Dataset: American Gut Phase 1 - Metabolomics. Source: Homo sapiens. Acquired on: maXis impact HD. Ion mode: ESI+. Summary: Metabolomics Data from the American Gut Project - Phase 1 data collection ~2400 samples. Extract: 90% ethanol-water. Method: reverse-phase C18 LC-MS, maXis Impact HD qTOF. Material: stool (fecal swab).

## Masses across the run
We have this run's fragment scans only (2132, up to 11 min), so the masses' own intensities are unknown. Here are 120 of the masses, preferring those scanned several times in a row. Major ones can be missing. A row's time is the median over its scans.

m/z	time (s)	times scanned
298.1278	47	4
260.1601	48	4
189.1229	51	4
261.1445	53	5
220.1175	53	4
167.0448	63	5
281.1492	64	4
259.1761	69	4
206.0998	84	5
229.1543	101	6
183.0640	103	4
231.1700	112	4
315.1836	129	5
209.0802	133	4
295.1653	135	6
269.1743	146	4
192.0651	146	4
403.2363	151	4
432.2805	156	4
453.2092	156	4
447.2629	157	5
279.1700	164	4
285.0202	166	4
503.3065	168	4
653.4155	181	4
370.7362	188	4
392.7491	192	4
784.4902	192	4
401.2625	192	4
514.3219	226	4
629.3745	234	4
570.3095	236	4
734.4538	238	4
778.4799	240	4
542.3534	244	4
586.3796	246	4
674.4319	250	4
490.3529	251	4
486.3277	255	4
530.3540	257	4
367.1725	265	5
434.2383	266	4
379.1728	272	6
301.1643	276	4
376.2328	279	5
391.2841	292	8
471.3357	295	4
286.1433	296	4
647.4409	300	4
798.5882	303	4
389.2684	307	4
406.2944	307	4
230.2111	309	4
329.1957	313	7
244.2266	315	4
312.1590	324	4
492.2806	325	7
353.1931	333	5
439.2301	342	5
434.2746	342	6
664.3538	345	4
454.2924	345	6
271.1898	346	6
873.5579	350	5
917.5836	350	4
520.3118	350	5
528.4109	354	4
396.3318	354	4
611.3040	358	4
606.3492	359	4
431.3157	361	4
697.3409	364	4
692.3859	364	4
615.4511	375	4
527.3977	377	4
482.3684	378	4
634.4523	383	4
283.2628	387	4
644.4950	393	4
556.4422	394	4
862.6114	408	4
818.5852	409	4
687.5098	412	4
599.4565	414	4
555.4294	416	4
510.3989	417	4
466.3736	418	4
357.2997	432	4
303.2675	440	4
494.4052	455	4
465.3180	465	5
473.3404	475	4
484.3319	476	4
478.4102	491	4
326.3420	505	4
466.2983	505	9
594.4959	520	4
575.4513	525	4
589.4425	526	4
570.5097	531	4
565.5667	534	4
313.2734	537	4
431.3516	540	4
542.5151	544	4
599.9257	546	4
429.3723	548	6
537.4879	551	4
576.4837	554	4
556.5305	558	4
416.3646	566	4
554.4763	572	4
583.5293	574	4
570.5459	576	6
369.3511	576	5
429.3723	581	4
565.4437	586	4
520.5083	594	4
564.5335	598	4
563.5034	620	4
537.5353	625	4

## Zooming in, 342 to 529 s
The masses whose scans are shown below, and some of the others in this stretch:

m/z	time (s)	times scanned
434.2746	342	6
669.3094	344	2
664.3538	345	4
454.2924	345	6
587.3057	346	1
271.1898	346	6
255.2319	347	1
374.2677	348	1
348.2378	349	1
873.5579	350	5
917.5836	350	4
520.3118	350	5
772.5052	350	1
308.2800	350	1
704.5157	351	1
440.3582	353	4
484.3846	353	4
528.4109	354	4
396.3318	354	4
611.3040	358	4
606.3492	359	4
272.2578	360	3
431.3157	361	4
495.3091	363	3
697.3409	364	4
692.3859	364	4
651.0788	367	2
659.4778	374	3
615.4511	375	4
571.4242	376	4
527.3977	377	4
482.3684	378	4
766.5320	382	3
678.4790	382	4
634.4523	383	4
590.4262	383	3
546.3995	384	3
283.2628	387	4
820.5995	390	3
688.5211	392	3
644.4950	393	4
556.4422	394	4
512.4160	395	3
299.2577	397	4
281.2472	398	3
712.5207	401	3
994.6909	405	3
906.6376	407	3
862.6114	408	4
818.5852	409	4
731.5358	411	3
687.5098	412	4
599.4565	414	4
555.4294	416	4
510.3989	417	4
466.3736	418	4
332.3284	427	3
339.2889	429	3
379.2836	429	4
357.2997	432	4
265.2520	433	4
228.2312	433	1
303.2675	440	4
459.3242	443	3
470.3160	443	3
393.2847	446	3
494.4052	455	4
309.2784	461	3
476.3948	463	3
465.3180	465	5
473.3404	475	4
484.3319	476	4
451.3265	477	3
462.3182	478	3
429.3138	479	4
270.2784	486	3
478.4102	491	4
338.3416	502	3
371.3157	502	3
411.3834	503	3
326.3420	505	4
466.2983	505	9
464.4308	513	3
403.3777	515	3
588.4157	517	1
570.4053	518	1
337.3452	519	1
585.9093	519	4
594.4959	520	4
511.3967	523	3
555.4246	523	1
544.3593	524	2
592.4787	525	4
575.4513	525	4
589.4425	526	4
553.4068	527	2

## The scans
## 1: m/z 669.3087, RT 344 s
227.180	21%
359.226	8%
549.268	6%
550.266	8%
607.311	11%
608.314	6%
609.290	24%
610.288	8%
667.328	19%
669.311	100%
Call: Formula: undetermined. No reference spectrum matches.

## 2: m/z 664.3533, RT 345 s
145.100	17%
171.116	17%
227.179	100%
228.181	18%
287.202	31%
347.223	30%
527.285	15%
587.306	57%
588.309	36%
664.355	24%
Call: Ion formula probably C31H54NO14+. Another ion of the same compound would help confirm this. Estimated probability 0.81.

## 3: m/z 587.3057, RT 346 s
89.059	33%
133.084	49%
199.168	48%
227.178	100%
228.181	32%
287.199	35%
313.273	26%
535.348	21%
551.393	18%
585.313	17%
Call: Ion formula probably C29H47O12+. Estimated probability 0.61.

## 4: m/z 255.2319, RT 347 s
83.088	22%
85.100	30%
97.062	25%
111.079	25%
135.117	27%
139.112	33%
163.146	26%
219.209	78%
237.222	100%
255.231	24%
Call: Composition C16H31O2+; not identified further.

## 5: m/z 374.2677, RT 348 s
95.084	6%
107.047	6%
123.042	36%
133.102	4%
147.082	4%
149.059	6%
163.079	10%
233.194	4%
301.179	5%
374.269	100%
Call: Ion formula probably C23H36NO3+.

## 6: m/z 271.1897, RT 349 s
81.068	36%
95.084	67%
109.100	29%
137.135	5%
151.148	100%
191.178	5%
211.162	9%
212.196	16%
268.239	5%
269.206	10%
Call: Ion formula probably C15H27O4+. This scan alone may not settle the call.

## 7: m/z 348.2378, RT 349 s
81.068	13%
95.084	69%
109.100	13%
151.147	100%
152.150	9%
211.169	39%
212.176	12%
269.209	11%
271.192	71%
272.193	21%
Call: Ion formula probably C17H34NO6+. This scan alone may not settle the call. Estimated probability 0.89.

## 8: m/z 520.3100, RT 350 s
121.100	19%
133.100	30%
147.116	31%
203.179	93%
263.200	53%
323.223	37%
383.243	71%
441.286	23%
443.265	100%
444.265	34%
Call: Composition C25H46NO10+; not identified further. This scan alone may not settle the call. Estimated probability 0.94.

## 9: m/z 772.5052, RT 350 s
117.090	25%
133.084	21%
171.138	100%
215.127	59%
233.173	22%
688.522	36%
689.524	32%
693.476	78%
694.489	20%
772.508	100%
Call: By mass alone: 117.090 C6H13O2+. Formula: undetermined. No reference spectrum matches.

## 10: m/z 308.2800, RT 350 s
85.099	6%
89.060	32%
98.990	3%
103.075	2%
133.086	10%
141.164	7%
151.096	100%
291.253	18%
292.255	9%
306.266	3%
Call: Neutral losses: NH3 to 291.253. Tentatively 2-[2-(2-decoxyethoxy)ethoxy]ethanol, CCCCCCCCCCOCCOCCOCCO or a related isomer (C16H34O4, [M+NH4]+). Estimated probability 0.53.

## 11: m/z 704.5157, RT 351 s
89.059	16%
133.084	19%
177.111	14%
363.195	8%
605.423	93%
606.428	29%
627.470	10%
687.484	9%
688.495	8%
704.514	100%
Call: Ion formula probably C34H74NO13+. Estimated probability 0.58.
Ranked candidates for C34H70O13 [M+NH4]+:
- CCCCCCCCCCOCCOCCOCCOCCOCCOCCOCCOCCOCCOCCOCCOCCO 0.38
- something else 0.62

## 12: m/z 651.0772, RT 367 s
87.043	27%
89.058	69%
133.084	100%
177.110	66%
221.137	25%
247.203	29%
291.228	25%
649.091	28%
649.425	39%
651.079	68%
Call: Formula: undetermined. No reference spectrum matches.

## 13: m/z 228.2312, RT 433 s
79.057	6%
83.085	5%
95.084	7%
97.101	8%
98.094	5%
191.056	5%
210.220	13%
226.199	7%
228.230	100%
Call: Composition C14H30NO+; not identified further. Estimated probability 0.96.

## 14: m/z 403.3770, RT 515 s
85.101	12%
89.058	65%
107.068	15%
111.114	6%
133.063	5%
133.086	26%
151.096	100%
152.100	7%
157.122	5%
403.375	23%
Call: C24H51O4+; most likely C24H50O4 as [M+H]+. No structure assigned. This scan alone may not settle the call. Estimated probability 0.87.
Ranked candidates for C24H50O4 [M+H]+:
- 2-[2-(2-octadecoxyethoxy)ethoxy]ethanol, CCCCCCCCCCCCCCCCCCOCCOCCOCCO 0.31
- something else 0.69

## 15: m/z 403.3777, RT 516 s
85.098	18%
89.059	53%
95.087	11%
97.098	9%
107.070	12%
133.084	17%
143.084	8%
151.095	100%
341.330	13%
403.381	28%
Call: Composition C24H51O4+; not identified further. This scan alone may not settle the call. Some main peaks are unassigned, so the spectrum may be mixed.

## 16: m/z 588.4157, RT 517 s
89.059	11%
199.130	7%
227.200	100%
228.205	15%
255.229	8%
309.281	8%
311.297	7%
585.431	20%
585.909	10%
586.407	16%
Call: By mass alone: 89.059 C4H9O2+. Formula: undetermined. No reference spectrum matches.

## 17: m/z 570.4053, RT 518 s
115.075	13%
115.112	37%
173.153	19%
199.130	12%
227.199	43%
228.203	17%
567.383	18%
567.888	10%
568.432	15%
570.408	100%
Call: By mass alone: 173.153 C10H21O2+. Formula: undetermined. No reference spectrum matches.

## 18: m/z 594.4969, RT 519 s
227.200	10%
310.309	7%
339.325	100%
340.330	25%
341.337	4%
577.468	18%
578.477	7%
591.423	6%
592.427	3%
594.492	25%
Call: Neutral losses: NH3 to 577.468. Formula candidates: C38H64N3O2+, score 0.67. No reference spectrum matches.

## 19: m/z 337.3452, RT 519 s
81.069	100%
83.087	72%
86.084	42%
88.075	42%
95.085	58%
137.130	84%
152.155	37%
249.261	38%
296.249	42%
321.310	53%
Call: By mass alone: 95.085 C7H11+, 88.075 C4H10NO+, 81.069 C6H9+. Formula: undetermined. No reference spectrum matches.

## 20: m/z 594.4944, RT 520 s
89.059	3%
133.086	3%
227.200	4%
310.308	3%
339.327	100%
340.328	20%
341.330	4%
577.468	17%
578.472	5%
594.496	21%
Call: Neutral losses: NH3 to 577.468. C32H68NO8+; most likely C32H64O8 as [M+NH4]+. No structure assigned. Some main peaks are unassigned, so the spectrum may be mixed.

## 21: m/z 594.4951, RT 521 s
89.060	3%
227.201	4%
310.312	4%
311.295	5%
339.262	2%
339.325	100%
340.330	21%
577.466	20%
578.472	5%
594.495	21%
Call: Neutral losses: NH3 to 577.466. C32H68NO8+; most likely C32H64O8 as [M+NH4]+. No structure assigned. Some main peaks are unassigned, so the spectrum may be mixed.

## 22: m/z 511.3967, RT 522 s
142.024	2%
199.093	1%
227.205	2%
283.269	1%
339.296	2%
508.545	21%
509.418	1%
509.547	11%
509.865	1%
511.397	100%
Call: Ion formula probably C28H56NaO6+. This scan alone may not settle the call.

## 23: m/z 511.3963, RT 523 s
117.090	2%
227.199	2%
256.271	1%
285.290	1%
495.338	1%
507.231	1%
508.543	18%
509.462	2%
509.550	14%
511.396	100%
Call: Ion formula probably C28H56NaO6+. This scan alone may not settle the call.

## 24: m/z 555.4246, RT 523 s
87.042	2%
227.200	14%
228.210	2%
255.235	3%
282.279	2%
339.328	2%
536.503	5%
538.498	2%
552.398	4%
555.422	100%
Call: Ion formula probably C30H60NaO7+. This scan alone may not settle the call.

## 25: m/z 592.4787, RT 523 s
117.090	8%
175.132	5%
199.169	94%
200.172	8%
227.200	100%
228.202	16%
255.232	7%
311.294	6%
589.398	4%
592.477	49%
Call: Ion formula probably C32H66NO8+. Another ion of the same compound would help confirm this.

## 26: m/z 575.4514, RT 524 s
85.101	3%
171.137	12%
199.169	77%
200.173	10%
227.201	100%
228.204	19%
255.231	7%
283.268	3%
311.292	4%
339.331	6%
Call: Ion formula probably C32H63O8+. This scan alone may not settle the call.

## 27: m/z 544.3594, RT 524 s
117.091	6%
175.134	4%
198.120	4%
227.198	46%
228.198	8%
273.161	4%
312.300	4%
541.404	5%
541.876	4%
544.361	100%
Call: By mass alone: 117.091 C6H13O2+. Formula: undetermined. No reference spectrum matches.

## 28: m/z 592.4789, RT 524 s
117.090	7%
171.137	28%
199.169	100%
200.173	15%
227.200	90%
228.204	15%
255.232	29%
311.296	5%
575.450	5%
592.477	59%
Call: Ion formula probably C32H66NO8+. Another ion of the same compound would help confirm this. Estimated probability 0.55.

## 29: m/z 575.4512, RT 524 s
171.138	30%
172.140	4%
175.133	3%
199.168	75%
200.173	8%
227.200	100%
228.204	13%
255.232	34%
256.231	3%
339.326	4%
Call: Ion formula probably C32H63O8+. This scan alone may not settle the call. Estimated probability 0.79.

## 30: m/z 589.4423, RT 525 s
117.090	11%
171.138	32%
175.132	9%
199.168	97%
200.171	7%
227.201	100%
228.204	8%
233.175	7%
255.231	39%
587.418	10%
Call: Ion formula probably C36H61O6+. This scan alone may not settle the call. Estimated probability 0.79.

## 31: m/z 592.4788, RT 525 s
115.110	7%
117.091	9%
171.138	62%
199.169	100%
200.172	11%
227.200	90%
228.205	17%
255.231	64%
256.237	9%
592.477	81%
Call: By mass alone: 171.138 C10H19O2+, 117.091 C6H13O2+. Formula: undetermined. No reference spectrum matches.

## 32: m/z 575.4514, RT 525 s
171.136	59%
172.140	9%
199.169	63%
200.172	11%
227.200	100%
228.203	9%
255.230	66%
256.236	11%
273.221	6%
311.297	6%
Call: Ion formula probably C32H63O8+. This scan alone may not settle the call. Estimated probability 0.79.

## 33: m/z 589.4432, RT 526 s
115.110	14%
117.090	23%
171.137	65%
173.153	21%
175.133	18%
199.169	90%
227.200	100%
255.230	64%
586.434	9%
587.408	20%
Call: Ion formula probably C36H61O6+. This scan alone may not settle the call. Estimated probability 0.77.

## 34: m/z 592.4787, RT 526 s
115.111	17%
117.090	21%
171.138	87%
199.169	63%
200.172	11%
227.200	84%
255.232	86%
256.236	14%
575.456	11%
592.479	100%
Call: By mass alone: 171.138 C10H19O2+, 117.090 C6H13O2+, 115.111 C7H15O+. Formula: undetermined. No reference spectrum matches.

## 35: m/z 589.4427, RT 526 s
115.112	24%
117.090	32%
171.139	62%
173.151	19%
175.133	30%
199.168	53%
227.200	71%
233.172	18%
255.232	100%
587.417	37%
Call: Ion formula probably C36H61O6+. This scan alone may not settle the call.

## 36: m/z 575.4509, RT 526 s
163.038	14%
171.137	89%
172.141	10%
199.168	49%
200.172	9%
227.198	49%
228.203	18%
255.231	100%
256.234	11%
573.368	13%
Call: Ion formula probably C32H63O8+. This scan alone may not settle the call. Estimated probability 0.79.

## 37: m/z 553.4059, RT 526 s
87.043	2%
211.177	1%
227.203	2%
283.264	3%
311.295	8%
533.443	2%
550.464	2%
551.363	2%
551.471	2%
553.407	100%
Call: Ion formula probably C30H58NaO7+. This scan alone may not settle the call.

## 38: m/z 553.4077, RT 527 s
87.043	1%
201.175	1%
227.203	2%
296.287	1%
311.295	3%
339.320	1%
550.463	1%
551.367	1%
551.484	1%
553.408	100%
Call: By mass alone: 87.043 C4H7O2+. Formula: undetermined. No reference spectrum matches.

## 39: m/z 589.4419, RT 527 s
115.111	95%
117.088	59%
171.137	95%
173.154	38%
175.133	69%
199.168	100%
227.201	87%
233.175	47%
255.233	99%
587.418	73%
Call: Formula: undetermined. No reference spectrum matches.

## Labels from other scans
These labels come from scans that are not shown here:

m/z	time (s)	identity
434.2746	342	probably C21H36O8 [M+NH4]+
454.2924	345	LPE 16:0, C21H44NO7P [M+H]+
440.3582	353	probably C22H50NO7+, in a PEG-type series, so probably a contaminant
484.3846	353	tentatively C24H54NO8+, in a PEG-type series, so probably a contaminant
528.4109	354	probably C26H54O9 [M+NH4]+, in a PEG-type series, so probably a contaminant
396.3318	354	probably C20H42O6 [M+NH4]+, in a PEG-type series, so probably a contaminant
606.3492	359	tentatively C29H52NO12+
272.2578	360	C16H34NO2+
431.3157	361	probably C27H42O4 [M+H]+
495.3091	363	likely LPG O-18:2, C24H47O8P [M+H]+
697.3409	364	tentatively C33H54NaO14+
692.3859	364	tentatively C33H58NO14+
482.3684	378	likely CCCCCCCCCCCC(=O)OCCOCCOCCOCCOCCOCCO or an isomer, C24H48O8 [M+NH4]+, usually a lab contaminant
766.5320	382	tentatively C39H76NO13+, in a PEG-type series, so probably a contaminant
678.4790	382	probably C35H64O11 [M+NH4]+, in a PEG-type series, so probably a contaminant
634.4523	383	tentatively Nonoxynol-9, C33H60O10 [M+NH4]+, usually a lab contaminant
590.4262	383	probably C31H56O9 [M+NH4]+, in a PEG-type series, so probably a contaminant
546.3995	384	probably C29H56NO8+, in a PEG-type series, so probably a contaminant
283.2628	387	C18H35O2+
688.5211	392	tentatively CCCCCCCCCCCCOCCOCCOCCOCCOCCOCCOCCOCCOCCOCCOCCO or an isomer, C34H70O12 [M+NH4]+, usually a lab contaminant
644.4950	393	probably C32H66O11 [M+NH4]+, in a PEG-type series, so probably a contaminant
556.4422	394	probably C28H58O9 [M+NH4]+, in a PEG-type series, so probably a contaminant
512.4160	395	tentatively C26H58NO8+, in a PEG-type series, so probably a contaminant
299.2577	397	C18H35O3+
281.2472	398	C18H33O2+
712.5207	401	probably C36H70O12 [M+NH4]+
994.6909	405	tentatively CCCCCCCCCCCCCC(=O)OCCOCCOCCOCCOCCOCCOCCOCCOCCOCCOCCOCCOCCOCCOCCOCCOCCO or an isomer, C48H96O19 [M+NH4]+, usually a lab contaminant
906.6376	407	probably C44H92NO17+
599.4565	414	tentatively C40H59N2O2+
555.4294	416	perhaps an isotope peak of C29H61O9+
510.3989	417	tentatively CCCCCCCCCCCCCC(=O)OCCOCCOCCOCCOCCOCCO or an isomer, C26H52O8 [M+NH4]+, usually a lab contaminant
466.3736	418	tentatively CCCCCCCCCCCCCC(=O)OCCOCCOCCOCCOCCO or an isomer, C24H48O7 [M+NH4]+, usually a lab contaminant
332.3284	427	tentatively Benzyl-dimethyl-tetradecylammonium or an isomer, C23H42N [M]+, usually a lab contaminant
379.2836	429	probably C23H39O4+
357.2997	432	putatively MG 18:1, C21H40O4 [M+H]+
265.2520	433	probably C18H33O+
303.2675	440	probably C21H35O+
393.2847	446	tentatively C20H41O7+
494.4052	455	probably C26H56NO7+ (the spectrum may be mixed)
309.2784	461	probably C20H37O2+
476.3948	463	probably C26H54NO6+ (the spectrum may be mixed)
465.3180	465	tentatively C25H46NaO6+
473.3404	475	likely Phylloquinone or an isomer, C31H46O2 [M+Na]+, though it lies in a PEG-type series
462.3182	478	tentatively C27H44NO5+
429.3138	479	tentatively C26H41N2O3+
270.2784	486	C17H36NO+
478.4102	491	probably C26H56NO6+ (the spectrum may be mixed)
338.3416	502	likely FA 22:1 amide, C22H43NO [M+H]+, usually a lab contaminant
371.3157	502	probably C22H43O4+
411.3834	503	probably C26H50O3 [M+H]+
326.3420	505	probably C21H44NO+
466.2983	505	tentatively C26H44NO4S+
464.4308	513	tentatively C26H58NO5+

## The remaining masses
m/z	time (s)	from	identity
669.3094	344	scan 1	no label
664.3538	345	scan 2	tentatively C31H54NO14+
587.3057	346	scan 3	tentatively C29H47O12+
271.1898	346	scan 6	tentatively C15H27O4+
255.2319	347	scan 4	probably C16H31O2+
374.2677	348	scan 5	tentatively C23H36NO3+
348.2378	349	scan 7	tentatively C17H34NO6+
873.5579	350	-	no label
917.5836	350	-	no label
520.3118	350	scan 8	probably C25H46NO10+
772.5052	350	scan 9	no label
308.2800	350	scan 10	tentatively 2-[2-(2-decoxyethoxy)ethoxy]ethanol or an isomer, C16H34O4 [M+NH4]+, usually a lab contaminant
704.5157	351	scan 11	tentatively C34H74NO13+
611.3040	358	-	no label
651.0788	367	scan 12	no label
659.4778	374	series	likely a PEG-type polymer or detergent, one of a series 44.026 Da apart in neutral mass
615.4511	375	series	likely a PEG-type polymer or detergent, one of a series 44.026 Da apart in neutral mass
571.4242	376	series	likely a PEG-type polymer or detergent, one of a series 44.026 Da apart in neutral mass
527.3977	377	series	likely a PEG-type polymer or detergent, one of a series 44.026 Da apart in neutral mass
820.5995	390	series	likely a PEG-type polymer or detergent, one of a series 44.026 Da apart in neutral mass
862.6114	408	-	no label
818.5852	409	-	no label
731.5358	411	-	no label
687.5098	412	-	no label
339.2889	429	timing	probably [M+H-H2O]+ of the molecule that gives 357.2997 (putatively MG 18:1)
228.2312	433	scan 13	C14H30NO+
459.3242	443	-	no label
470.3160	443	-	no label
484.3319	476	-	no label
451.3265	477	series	likely a PEG-type polymer or detergent, one of a series 44.026 Da apart in neutral mass
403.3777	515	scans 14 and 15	probably C24H50O4 [M+H]+
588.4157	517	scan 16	no label
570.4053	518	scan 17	no label
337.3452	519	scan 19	no label
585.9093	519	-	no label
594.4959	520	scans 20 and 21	probably C32H64O8 [M+NH4]+ (the spectrum may be mixed)
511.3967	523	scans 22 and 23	tentatively C28H56NaO6+
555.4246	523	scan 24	tentatively C30H60NaO7+
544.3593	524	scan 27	no label
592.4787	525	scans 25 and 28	tentatively C32H66NO8+
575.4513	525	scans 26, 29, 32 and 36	tentatively C32H63O8+
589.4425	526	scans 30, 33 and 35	tentatively C36H61O6+
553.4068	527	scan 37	tentatively C30H58NaO7+

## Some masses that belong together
- At 432 s, 2 masses probably come from one molecule, putatively MG 18:1 (C21H40O4): 357.2997 [M+H]+ and 339.2889 [M+H-H2O]+.